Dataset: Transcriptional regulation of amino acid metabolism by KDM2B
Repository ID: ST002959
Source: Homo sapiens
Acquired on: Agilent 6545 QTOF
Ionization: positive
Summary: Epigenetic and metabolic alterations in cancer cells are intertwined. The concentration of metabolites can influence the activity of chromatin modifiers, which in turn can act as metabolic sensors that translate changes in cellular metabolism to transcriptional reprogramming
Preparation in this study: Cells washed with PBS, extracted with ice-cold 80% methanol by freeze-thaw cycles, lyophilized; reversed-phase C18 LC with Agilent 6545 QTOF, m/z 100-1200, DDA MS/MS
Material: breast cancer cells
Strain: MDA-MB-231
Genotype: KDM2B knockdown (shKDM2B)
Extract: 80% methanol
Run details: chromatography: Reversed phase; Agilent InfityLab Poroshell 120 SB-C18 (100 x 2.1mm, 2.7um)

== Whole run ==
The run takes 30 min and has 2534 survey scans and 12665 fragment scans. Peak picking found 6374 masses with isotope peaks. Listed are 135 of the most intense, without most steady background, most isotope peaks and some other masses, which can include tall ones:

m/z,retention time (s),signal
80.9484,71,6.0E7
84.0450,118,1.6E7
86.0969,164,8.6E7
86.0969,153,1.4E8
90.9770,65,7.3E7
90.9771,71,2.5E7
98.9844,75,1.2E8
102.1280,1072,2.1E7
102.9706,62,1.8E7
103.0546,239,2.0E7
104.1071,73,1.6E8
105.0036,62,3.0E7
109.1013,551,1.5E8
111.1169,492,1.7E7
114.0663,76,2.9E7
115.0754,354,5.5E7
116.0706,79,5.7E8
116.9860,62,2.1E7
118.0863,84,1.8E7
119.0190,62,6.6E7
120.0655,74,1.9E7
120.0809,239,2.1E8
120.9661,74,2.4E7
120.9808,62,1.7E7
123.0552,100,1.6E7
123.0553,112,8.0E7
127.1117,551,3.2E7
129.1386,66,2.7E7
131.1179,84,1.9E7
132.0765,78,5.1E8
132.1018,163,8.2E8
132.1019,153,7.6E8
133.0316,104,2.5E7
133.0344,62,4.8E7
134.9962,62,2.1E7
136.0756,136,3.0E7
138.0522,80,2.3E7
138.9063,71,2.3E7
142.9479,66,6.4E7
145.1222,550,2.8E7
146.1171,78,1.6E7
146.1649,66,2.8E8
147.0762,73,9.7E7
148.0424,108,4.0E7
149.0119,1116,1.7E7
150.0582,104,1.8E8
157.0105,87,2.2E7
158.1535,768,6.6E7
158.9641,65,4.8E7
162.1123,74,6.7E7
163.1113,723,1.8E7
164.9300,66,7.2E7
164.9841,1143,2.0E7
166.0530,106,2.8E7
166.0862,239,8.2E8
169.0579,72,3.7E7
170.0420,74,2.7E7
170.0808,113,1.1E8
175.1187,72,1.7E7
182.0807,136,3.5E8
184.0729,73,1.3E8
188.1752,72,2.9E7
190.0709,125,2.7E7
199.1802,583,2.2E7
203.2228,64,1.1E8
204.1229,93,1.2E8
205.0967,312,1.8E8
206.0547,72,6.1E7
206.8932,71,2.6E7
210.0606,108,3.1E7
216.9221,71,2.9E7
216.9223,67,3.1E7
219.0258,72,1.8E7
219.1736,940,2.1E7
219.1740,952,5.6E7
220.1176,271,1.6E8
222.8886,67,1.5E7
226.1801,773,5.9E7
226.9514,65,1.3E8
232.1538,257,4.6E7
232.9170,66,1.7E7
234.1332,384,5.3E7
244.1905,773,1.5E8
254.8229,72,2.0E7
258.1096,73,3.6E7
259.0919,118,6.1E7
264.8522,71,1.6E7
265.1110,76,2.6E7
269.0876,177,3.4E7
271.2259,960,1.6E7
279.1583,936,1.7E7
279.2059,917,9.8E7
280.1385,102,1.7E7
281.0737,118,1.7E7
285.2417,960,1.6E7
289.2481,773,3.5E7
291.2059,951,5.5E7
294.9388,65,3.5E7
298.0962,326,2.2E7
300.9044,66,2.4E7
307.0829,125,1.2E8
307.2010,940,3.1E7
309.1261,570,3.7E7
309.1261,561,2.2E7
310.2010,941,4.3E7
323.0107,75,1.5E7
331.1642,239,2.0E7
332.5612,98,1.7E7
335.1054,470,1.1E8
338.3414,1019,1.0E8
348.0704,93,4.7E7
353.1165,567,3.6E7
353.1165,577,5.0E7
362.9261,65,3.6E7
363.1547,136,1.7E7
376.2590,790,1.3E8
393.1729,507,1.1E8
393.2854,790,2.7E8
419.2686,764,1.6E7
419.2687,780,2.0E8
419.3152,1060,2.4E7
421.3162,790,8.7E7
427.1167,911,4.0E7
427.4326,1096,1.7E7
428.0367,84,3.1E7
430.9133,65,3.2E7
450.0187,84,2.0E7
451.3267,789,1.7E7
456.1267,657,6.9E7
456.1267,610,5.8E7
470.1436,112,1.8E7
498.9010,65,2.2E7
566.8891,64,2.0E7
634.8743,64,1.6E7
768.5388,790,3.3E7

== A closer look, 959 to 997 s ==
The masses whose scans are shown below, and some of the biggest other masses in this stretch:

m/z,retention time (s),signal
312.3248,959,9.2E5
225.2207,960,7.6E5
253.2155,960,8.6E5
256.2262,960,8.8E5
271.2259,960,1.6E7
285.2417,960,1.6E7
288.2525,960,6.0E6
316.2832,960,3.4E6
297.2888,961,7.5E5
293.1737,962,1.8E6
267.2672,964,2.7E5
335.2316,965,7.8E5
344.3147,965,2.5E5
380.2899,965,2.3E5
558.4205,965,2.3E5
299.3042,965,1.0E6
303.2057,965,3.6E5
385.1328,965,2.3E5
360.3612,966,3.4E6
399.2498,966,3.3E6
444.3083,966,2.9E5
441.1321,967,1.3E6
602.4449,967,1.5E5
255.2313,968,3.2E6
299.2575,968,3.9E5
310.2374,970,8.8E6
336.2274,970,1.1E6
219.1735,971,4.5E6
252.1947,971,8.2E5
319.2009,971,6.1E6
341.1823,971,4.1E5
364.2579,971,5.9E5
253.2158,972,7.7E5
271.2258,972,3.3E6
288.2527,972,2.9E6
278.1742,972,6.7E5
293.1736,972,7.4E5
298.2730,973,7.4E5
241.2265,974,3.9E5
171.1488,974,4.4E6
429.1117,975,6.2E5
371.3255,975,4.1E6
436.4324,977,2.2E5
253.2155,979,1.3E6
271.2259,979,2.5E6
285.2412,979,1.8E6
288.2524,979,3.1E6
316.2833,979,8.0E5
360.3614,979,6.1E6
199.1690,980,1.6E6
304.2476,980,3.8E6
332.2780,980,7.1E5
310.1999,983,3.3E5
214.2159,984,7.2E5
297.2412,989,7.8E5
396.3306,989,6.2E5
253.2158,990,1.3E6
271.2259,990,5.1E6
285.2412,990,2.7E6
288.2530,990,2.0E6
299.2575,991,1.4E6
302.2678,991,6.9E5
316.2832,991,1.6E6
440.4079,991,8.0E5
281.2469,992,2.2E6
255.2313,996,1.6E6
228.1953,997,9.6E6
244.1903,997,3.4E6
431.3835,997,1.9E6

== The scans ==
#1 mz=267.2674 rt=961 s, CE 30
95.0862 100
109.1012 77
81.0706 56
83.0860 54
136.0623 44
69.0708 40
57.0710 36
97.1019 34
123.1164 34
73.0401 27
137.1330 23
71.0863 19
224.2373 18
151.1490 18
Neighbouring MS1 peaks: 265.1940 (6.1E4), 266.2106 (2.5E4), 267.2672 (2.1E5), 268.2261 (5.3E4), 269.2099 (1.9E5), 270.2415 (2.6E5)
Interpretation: A weak lead: FOH 18:2, C18H34O, [M+H]+.
Fragment ions: 57.0710: C4H9+; 69.0708: C5H9+; 71.0863: C5H11+; 81.0706: C6H9+; 83.0860: C6H11+; 95.0862: C7H11+; 97.1019: C7H13+; 109.1012: C8H13+; 123.1164: C9H15+; 137.1330: C10H17+; 151.1490: C11H19+

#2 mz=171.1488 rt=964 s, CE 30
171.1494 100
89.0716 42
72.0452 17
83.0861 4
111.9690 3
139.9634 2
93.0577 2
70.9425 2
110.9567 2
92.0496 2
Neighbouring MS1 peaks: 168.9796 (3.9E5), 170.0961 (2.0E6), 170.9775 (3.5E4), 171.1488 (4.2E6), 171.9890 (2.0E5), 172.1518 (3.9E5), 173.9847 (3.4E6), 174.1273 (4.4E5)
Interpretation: Tentatively 3-Cyclohexyl-1,1-dimethylurea, CN(C)C(=O)NC1CCCCC1 (C9H18N2O, [M+H]+).
Fragment ions: 72.0452: C3H6NO+; 83.0861: C6H11+; 89.0716: C3H9N2O+; 171.1494: precursor
Possible structures for C9H18N2O [M+H]+ (probability): 3-Cyclohexyl-1,1-dimethylurea, CN(C)C(=O)NC1CCCCC1 (0.65); something else (0.35)

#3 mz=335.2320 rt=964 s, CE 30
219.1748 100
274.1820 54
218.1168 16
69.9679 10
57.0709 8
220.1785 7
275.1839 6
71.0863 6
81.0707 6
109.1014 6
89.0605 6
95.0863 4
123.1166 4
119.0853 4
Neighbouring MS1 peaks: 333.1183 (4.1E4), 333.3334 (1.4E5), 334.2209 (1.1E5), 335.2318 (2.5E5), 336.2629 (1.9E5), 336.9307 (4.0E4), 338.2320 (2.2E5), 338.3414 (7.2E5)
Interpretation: Ion formula probably C19H31N2O3+. Another ion of the same compound would help confirm this.
Fragment ions: 57.0709: C4H9+; 71.0863: C5H11+; 81.0707: C6H9+; 95.0863: C7H11+; 109.1014: C8H13+; 219.1748: C15H23O+; 274.1820: C17H24NO2+

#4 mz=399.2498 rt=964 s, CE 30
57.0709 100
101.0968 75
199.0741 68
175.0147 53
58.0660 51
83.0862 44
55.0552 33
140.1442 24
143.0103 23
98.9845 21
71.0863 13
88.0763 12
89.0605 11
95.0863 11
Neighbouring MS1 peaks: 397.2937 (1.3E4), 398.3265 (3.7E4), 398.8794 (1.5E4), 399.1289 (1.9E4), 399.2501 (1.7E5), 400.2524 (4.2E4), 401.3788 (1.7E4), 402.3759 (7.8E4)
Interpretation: Tentatively Tri(butoxyethyl)phosphate, CCCCOCCOP(=O)(OCCOCCCC)OCCOCCCC (C18H39O7P, [M+H]+).
Fragment ions: 55.0552: C4H7+; 57.0709: C4H9+; 71.0863: C5H11+; 83.0862: C6H11+; 89.0605: C4H9O2+; 95.0863: C7H11+; 98.9845: H4O4P+; 101.0968: C6H13O+; 143.0103: C2H8O5P+; 199.0741: C6H16O5P+
Possible structures for C18H39O7P [M+H]+ (probability): Tri(butoxyethyl)phosphate, CCCCOCCOP(=O)(OCCOCCCC)OCCOCCCC (0.58); tris[2-(2-methylpropoxy)ethyl] phosphate, CC(C)COCCOP(=O)(OCCOCC(C)C)OCCOCC(C)C (0.05); tris(2-butan-2-yloxyethyl) phosphate, CCC(C)OCCOP(=O)(OCCOC(C)CC)OCCOC(C)CC (0.03); something else (0.34)

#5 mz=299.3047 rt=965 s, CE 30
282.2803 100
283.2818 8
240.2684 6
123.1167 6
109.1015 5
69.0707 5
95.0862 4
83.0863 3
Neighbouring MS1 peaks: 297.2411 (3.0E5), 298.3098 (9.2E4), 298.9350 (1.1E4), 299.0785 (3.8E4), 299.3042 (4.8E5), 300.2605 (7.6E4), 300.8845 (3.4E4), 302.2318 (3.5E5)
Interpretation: Tentatively N-(2-aminoethyl)hexadecanamide, CCCCCCCCCCCCCCCC(=O)NCCN or a related isomer (C18H38N2O, [M+H]+).
Fragment ions: 69.0707: C5H9+; 95.0862: C7H11+; 109.1015: C8H13+; 123.1167: C9H15+; 282.2803: C18H36NO+

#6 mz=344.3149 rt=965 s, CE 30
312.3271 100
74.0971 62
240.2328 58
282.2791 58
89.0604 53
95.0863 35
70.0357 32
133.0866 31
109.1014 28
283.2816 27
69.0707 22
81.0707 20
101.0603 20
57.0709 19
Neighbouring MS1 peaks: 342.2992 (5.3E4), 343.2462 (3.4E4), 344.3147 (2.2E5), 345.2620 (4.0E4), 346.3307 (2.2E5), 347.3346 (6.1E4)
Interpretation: Composition C20H42NO3+; not identified further.
Fragment ions: 57.0709: C4H9+; 69.0707: C5H9+; 74.0971: C4H12N+; 81.0707: C6H9+; 95.0863: C7H11+; 101.0603: C5H9O2+; 109.1014: C8H13+; 240.2328: C15H30NO+

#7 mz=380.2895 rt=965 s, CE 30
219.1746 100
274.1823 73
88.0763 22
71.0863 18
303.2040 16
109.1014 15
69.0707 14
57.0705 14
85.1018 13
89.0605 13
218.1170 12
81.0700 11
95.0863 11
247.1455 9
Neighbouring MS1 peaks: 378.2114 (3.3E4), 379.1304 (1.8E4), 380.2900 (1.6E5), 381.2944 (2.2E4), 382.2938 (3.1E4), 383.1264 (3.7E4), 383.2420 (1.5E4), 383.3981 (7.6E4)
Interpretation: Small ions: 109.1014 C8H13+, 95.0863 C7H11+, 89.0605 C4H9O2+, 88.0763 C4H10NO+, 85.1018 C6H13+, 81.0700 C6H9+, 71.0863 C5H11+, 57.0705 C4H9+. No confident formula. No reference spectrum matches.

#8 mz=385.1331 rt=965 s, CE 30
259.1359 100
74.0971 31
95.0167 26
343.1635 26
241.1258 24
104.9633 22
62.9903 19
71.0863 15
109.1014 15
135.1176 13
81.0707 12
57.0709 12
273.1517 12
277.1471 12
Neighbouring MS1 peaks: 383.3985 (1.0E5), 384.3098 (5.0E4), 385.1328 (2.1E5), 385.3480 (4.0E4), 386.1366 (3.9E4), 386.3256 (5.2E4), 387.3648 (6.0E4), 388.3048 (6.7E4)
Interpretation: Small ions: 135.1176 C10H15+, 109.1014 C8H13+, 81.0707 C6H9+, 74.0971 C4H12N+, 71.0863 C5H11+. No confident formula. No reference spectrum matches.

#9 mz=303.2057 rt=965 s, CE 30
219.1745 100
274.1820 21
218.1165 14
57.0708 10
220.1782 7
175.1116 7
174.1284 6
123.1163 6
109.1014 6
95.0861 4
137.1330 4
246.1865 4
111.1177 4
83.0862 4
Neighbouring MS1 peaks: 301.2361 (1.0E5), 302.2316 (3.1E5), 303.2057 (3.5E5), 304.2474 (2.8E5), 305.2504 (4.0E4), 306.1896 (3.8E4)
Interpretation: Small ions: 174.1284 C12H16N+, 109.1014 C8H13+. Ranked ion formulas (unconfirmed): C18H27N2O2+, score 0.41. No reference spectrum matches.

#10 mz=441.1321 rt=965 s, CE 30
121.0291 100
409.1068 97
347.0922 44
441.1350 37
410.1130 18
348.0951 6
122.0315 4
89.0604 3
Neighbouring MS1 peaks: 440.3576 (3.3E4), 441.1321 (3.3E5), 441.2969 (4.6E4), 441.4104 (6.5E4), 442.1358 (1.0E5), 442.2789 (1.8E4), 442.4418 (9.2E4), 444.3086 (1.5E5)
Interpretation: Ion formula probably C27H21O6+.
Fragment ions: 121.0291: C7H5O2+; 347.0922: C21H15O5+; 441.1350: precursor

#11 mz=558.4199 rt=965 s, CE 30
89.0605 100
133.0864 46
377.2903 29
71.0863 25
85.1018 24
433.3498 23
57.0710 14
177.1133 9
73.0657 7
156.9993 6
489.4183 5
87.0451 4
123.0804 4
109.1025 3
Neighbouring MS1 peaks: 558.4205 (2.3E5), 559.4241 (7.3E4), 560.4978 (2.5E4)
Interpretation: Tentatively CCCCCCCCCOCCOCCOCCOCCOCCOCCOCCOCCOCCO (C27H56O10, [M+NH4]+). Likely class: Organooxygen compounds.
Fragment ions: 57.0710: C4H9+; 71.0863: C5H11+; 73.0657: C4H9O+; 85.1018: C6H13+; 87.0451: C4H7O2+; 89.0605: C4H9O2+; 133.0864: C6H13O3+; 177.1133: C8H17O4+
Possible structures for C27H56O10 [M+NH4]+ (probability): CCCCCCCCCOCCOCCOCCOCCOCCOCCOCCOCCOCCO (0.52); something else (0.48)

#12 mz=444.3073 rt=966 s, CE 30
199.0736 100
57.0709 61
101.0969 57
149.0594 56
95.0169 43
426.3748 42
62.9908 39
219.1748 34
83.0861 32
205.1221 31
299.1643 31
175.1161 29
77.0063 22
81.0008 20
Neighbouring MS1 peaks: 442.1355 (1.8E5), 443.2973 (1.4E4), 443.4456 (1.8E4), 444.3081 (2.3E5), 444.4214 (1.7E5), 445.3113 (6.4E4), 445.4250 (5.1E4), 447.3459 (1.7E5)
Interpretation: C20H47NO7P+; most likely C20H43O7P as [M+NH4]+. No structure assigned. This scan alone may not settle the call.
Fragment ions: 57.0709: C4H9+; 83.0861: C6H11+; 101.0969: C6H13O+; 149.0594: C9H9O2+; 199.0736: C6H16O5P+; 205.1221: C13H17O2+; 219.1748: C15H23O+

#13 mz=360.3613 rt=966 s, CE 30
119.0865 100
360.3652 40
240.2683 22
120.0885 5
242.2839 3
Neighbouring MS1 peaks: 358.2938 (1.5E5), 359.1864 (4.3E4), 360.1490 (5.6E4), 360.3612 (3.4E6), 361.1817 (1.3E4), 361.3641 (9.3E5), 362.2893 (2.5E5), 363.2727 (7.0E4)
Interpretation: Tentatively (4-ethylphenyl)methyl-dimethyl-tetradecylazanium, CCCCCCCCCCCCCC[N+](C)(C)Cc1ccc(CC)cc1 or a related isomer (C25H46N, [M]+).
Fragment ions: 119.0865: C9H11+; 360.3652: precursor

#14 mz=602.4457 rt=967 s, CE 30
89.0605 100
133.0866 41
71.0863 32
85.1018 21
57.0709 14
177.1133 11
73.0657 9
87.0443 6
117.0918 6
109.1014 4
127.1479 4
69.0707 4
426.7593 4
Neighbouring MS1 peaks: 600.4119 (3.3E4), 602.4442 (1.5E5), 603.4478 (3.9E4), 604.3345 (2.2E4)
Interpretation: Tentatively CCCCCCCCCOCCOCCOCCOCCOCCOCCOCCOCCOCCOCCO (C29H60O11, [M+NH4]+).
Fragment ions: 57.0709: C4H9+; 69.0707: C5H9+; 71.0863: C5H11+; 73.0657: C4H9O+; 85.1018: C6H13+; 87.0443: C4H7O2+; 89.0605: C4H9O2+; 109.1014: C8H13+; 117.0918: C6H13O2+; 127.1479: C9H19+; 133.0866: C6H13O3+; 177.1133: C8H17O4+
Possible structures for C29H60O11 [M+NH4]+ (probability): CCCCCCCCCOCCOCCOCCOCCOCCOCCOCCOCCOCCOCCO (0.60); something else (0.40)

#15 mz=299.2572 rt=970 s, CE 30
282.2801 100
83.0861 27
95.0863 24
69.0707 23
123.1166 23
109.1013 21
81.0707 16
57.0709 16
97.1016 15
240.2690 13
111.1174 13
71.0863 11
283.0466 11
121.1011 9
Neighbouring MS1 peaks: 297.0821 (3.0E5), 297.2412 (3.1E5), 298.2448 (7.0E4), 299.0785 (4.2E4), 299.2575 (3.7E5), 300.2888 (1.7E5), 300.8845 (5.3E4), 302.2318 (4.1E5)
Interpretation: C18H35O3+; most likely C18H34O3 as [M+H]+. No structure assigned.
Fragment ions: 57.0709: C4H9+; 69.0707: C5H9+; 71.0863: C5H11+; 81.0707: C6H9+; 83.0861: C6H11+; 95.0863: C7H11+; 97.1016: C7H13+; 109.1013: C8H13+; 111.1174: C8H15+; 121.1011: C9H13+; 123.1166: C9H15+

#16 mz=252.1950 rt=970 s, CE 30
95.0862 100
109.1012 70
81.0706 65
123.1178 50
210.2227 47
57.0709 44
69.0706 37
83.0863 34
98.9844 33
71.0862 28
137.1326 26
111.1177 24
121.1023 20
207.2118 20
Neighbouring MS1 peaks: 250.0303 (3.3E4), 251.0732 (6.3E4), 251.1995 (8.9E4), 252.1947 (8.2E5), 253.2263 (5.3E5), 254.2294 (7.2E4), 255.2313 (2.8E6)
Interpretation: C15H26NO2+; most likely C15H22O2 as [M+NH4]+. No structure assigned.
Fragment ions: 57.0709: C4H9+; 69.0706: C5H9+; 71.0862: C5H11+; 81.0706: C6H9+; 83.0863: C6H11+; 95.0862: C7H11+; 109.1012: C8H13+; 111.1177: C8H15+; 121.1023: C9H13+; 123.1178: C9H15+; 137.1326: C10H17+

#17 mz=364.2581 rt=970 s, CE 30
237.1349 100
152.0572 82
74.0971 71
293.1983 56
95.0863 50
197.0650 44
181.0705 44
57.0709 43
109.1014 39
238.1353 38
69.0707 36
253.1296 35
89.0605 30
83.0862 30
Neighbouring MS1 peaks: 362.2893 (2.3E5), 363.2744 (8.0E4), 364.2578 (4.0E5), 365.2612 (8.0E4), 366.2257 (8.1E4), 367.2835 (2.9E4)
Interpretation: Small ions: 109.1014 C8H13+, 95.0863 C7H11+, 89.0605 C4H9O2+, 83.0862 C6H11+, 74.0971 C4H12N+. Possible markers: 89.0605 (polyethylene glycol unit). No confident formula. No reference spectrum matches.

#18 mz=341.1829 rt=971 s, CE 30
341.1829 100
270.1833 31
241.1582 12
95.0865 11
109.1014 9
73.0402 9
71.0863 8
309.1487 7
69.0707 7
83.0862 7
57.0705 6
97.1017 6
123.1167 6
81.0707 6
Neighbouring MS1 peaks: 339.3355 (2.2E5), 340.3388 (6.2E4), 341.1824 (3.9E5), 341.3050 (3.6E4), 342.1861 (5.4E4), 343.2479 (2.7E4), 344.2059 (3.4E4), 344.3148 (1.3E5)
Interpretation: Small ions: 109.1014 C8H13+, 97.1017 C7H13+, 83.0862 C6H11+, 81.0707 C6H9+, 73.0402 C2H5N2O+, 71.0863 C5H11+, 57.0705 C4H9+. No confident formula. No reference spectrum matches.

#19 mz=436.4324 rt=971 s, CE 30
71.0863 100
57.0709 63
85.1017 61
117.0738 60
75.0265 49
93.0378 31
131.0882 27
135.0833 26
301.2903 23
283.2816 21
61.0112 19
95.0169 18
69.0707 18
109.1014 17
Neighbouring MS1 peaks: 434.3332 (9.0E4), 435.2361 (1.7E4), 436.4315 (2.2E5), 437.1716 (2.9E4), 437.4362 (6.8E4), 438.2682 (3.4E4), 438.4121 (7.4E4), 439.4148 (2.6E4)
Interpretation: Small ions: 109.1014 C8H13+, 85.1017 C6H13+, 71.0863 C5H11+. No confident formula. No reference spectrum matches.

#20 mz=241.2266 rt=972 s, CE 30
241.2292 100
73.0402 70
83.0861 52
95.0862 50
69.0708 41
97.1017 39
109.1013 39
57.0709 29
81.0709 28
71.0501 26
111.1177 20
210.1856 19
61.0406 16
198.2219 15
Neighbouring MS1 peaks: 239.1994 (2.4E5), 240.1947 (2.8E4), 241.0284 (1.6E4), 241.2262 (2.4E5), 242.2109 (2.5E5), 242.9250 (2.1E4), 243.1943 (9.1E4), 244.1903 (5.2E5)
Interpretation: Ion formula probably C14H29N2O+.
Fragment ions: 57.0709: C4H9+; 69.0708: C5H9+; 71.0501: C4H7O+; 73.0402: C2H5N2O+; 81.0709: C6H9+; 83.0861: C6H11+; 95.0862: C7H11+; 97.1017: C7H13+; 109.1013: C8H13+; 111.1177: C8H15+; 198.2219: C13H28N+; 210.1856: C13H24NO+; 241.2292: precursor

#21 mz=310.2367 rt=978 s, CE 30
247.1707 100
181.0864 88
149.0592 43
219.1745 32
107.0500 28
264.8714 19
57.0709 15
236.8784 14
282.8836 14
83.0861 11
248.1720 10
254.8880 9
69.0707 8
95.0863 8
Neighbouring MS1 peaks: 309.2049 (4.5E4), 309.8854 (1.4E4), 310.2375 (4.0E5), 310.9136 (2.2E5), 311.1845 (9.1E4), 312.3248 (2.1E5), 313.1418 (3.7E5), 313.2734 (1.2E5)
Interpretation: C18H32NO3+; most likely C18H28O3 as [M+NH4]+. No structure assigned.
Fragment ions: 57.0709: C4H9+; 69.0707: C5H9+; 83.0861: C6H11+; 95.0863: C7H11+; 107.0500: C7H7O+; 181.0864: C10H13O3+; 219.1745: C15H23O+; 247.1707: C16H23O2+

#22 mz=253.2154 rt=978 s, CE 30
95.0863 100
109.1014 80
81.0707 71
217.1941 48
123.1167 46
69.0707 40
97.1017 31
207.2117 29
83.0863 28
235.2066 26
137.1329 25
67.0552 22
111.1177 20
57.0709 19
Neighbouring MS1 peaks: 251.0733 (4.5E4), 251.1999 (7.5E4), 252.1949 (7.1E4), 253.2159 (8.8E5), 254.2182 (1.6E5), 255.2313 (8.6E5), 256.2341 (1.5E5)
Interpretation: Composition C16H29O2+; not identified further. Likely class: Fatty Acyls.
Fragment ions: 57.0709: C4H9+; 67.0552: C5H7+; 69.0707: C5H9+; 81.0707: C6H9+; 83.0863: C6H11+; 95.0863: C7H11+; 97.1017: C7H13+; 109.1014: C8H13+; 111.1177: C8H15+; 123.1167: C9H15+; 137.1329: C10H17+; 207.2117: C15H27+; 235.2066: C16H27O+

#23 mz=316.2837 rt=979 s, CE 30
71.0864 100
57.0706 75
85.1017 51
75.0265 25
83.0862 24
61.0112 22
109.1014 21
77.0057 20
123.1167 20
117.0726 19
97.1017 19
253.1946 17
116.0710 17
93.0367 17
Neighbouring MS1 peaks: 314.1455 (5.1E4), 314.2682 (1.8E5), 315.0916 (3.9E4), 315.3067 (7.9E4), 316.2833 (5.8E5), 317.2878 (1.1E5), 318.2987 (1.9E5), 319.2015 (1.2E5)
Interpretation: Composition C18H38NO3+; not identified further.
Fragment ions: 57.0706: C4H9+; 71.0864: C5H11+; 83.0862: C6H11+; 85.1017: C6H13+; 97.1017: C7H13+; 109.1014: C8H13+; 123.1167: C9H15+

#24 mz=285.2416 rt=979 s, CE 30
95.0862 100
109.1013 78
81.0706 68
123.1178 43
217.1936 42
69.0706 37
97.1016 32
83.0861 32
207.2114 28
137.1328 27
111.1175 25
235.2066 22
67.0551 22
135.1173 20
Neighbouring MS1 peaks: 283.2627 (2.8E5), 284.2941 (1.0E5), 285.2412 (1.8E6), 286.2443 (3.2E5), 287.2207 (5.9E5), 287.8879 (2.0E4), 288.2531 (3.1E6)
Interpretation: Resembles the [M+H]+ spectrum of FA 18:2;O (m/z 297.2424); the precursor differs by -C. That gives C17H32O3 ([M+H]+). The scaffold is a hypothesis.
Fragment ions: 67.0551: C5H7+; 69.0706: C5H9+; 81.0706: C6H9+; 83.0861: C6H11+; 95.0862: C7H11+; 97.1016: C7H13+; 109.1013: C8H13+; 111.1175: C8H15+; 123.1178: C9H15+; 135.1173: C10H15+; 137.1328: C10H17+

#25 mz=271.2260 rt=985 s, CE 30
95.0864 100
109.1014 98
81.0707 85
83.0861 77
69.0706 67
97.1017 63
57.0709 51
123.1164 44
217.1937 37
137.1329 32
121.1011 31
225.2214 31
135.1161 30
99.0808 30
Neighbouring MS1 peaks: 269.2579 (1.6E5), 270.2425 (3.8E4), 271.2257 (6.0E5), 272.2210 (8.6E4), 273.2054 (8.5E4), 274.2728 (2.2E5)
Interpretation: C16H31O3+; most likely C16H30O3 as [M+H]+. No structure assigned. Likely class: Fatty Acyls.
Fragment ions: 57.0709: C4H9+; 69.0706: C5H9+; 81.0707: C6H9+; 83.0861: C6H11+; 95.0864: C7H11+; 97.1017: C7H13+; 99.0808: C6H11O+; 109.1014: C8H13+; 121.1011: C9H13+; 123.1164: C9H15+; 137.1329: C10H17+; 225.2214: C15H29O+

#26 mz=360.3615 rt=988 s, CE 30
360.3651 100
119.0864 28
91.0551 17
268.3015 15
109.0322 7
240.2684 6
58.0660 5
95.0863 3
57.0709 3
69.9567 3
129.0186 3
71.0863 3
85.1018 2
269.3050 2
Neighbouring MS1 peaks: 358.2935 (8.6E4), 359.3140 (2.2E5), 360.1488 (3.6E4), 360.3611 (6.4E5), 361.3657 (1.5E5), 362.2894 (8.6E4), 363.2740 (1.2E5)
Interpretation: Composition C25H46N+; not identified further.
Fragment ions: 57.0709: C4H9+; 58.0660: C3H8N+; 71.0863: C5H11+; 85.1018: C6H13+; 91.0551: C7H7+; 95.0863: C7H11+; 119.0864: C9H11+; 268.3015: C18H38N+; 360.3651: precursor

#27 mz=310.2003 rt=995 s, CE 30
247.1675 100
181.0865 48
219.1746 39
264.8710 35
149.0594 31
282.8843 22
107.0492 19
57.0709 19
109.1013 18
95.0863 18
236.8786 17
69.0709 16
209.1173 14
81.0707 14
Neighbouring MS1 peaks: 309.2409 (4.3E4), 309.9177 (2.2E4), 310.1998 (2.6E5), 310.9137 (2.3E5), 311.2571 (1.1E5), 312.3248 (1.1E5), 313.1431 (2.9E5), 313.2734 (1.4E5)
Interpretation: C17H28NO4+; most likely C17H24O4 as [M+NH4]+. No structure assigned.
Fragment ions: 57.0709: C4H9+; 69.0709: C5H9+; 81.0707: C6H9+; 95.0863: C7H11+; 107.0492: C7H7O+; 109.1013: C8H13+; 149.0594: C9H9O2+; 181.0865: C10H13O3+; 209.1173: C12H17O3+; 219.1746: C15H23O+

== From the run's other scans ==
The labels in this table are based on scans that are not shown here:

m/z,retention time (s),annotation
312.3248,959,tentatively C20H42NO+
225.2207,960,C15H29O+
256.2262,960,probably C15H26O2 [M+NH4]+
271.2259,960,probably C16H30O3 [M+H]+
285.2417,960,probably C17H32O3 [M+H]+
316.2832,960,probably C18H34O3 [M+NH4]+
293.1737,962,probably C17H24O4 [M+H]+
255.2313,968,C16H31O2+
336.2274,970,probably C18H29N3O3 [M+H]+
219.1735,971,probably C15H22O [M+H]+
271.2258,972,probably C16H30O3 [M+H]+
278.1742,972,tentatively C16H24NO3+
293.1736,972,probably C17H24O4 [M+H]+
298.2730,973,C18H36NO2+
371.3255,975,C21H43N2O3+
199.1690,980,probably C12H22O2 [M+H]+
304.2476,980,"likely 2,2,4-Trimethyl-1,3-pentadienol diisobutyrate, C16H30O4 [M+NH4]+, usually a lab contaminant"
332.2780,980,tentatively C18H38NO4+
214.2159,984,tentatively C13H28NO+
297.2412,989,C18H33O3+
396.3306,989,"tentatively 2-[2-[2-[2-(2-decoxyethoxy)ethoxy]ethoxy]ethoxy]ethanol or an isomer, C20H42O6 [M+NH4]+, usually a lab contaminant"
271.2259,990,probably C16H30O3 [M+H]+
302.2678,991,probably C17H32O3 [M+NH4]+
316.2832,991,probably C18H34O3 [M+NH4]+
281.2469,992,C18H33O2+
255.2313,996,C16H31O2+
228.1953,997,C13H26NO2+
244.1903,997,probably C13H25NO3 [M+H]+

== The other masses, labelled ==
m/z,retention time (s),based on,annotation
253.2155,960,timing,probably [M+H-H2O]+ of the molecule that gives 271.2259 (C16H30O3)
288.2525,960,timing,probably [M+NH4]+ of the molecule that gives 271.2259 (C16H30O3)
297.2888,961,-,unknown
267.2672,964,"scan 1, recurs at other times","tentatively FOH 18:2, C18H34O [M+H]+ (perhaps background, or a peak's tail)"
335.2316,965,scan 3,tentatively C19H31N2O3+
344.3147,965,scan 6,C20H42NO3+
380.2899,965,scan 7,unknown
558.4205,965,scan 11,"tentatively CCCCCCCCCOCCOCCOCCOCCOCCOCCOCCOCCOCCO, C27H56O10 [M+NH4]+, usually a lab contaminant"
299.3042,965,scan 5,"tentatively N-(2-aminoethyl)hexadecanamide or an isomer, C18H38N2O [M+H]+, usually a lab contaminant"
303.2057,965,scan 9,unknown
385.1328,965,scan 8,unknown
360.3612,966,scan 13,"tentatively (4-ethylphenyl)methyl-dimethyl-tetradecylazanium or an isomer, C25H46N [M]+, usually a lab contaminant"
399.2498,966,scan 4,"tentatively Tri(butoxyethyl)phosphate, C18H39O7P [M+H]+, usually a lab contaminant"
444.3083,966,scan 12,probably C20H43O7P [M+NH4]+
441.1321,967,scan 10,tentatively C27H21O6+
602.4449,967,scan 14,"tentatively CCCCCCCCCOCCOCCOCCOCCOCCOCCOCCOCCOCCOCCO, C29H60O11 [M+NH4]+, usually a lab contaminant"
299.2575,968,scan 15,probably C18H34O3 [M+H]+
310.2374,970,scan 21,probably C18H28O3 [M+NH4]+
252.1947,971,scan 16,probably C15H22O2 [M+NH4]+
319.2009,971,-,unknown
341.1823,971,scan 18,unknown
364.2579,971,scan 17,unknown
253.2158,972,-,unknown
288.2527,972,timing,probably [M+NH4]+ of the molecule that gives 271.2258 (C16H30O3)
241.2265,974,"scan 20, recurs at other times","tentatively C14H29N2O+ (perhaps background, or a peak's tail)"
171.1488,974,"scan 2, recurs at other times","tentatively 3-Cyclohexyl-1,1-dimethylurea, C9H18N2O [M+H]+ (perhaps background, or a peak's tail)"
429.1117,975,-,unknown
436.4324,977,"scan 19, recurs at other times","unknown (perhaps background, or a peak's tail)"
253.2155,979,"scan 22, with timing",probably [M+H-H2O]+ of the molecule that gives 271.2259 (C16H30O3)
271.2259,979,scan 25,probably C16H30O3 [M+H]+
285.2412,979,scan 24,probably C17H32O3 [M+H]+
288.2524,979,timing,probably [M+NH4]+ of the molecule that gives 271.2259 (C16H30O3)
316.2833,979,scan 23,C18H38NO3+
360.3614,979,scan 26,C25H46N+
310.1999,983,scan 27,probably C17H24O4 [M+NH4]+
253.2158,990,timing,probably [M+H-H2O]+ of the molecule that gives 271.2259 (C16H30O3)
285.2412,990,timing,probably [M+H]+ of the molecule that gives 302.2678 (C17H32O3)
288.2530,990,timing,probably [M+NH4]+ of the molecule that gives 271.2259 (C16H30O3)
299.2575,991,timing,probably [M+H]+ of the molecule that gives 316.2832 (C18H34O3)
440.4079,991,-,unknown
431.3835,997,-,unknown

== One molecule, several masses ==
- At 960 s, 3 masses probably come from one molecule, C16H30O3: 271.2259 [M+H]+, 288.2525 [M+NH4]+ and 253.2155 [M+H-H2O]+.
- At 972 s, 2 masses probably come from one molecule, C16H30O3: 271.2258 [M+H]+ and 288.2527 [M+NH4]+.
- At 979 s, 3 masses probably come from one molecule, C16H30O3: 271.2259 [M+H]+, 288.2524 [M+NH4]+ and 253.2155 [M+H-H2O]+.
- At 990 s, 3 masses probably come from one molecule, C16H30O3: 271.2259 [M+H]+, 288.2530 [M+NH4]+ and 253.2158 [M+H-H2O]+.
- At 991 s, 2 masses probably come from one molecule, C18H34O3: 316.2832 [M+NH4]+ and 299.2575 [M+H]+.
- At 991 s, 2 masses probably come from one molecule, C17H32O3: 302.2678 [M+NH4]+ and 285.2412 [M+H]+.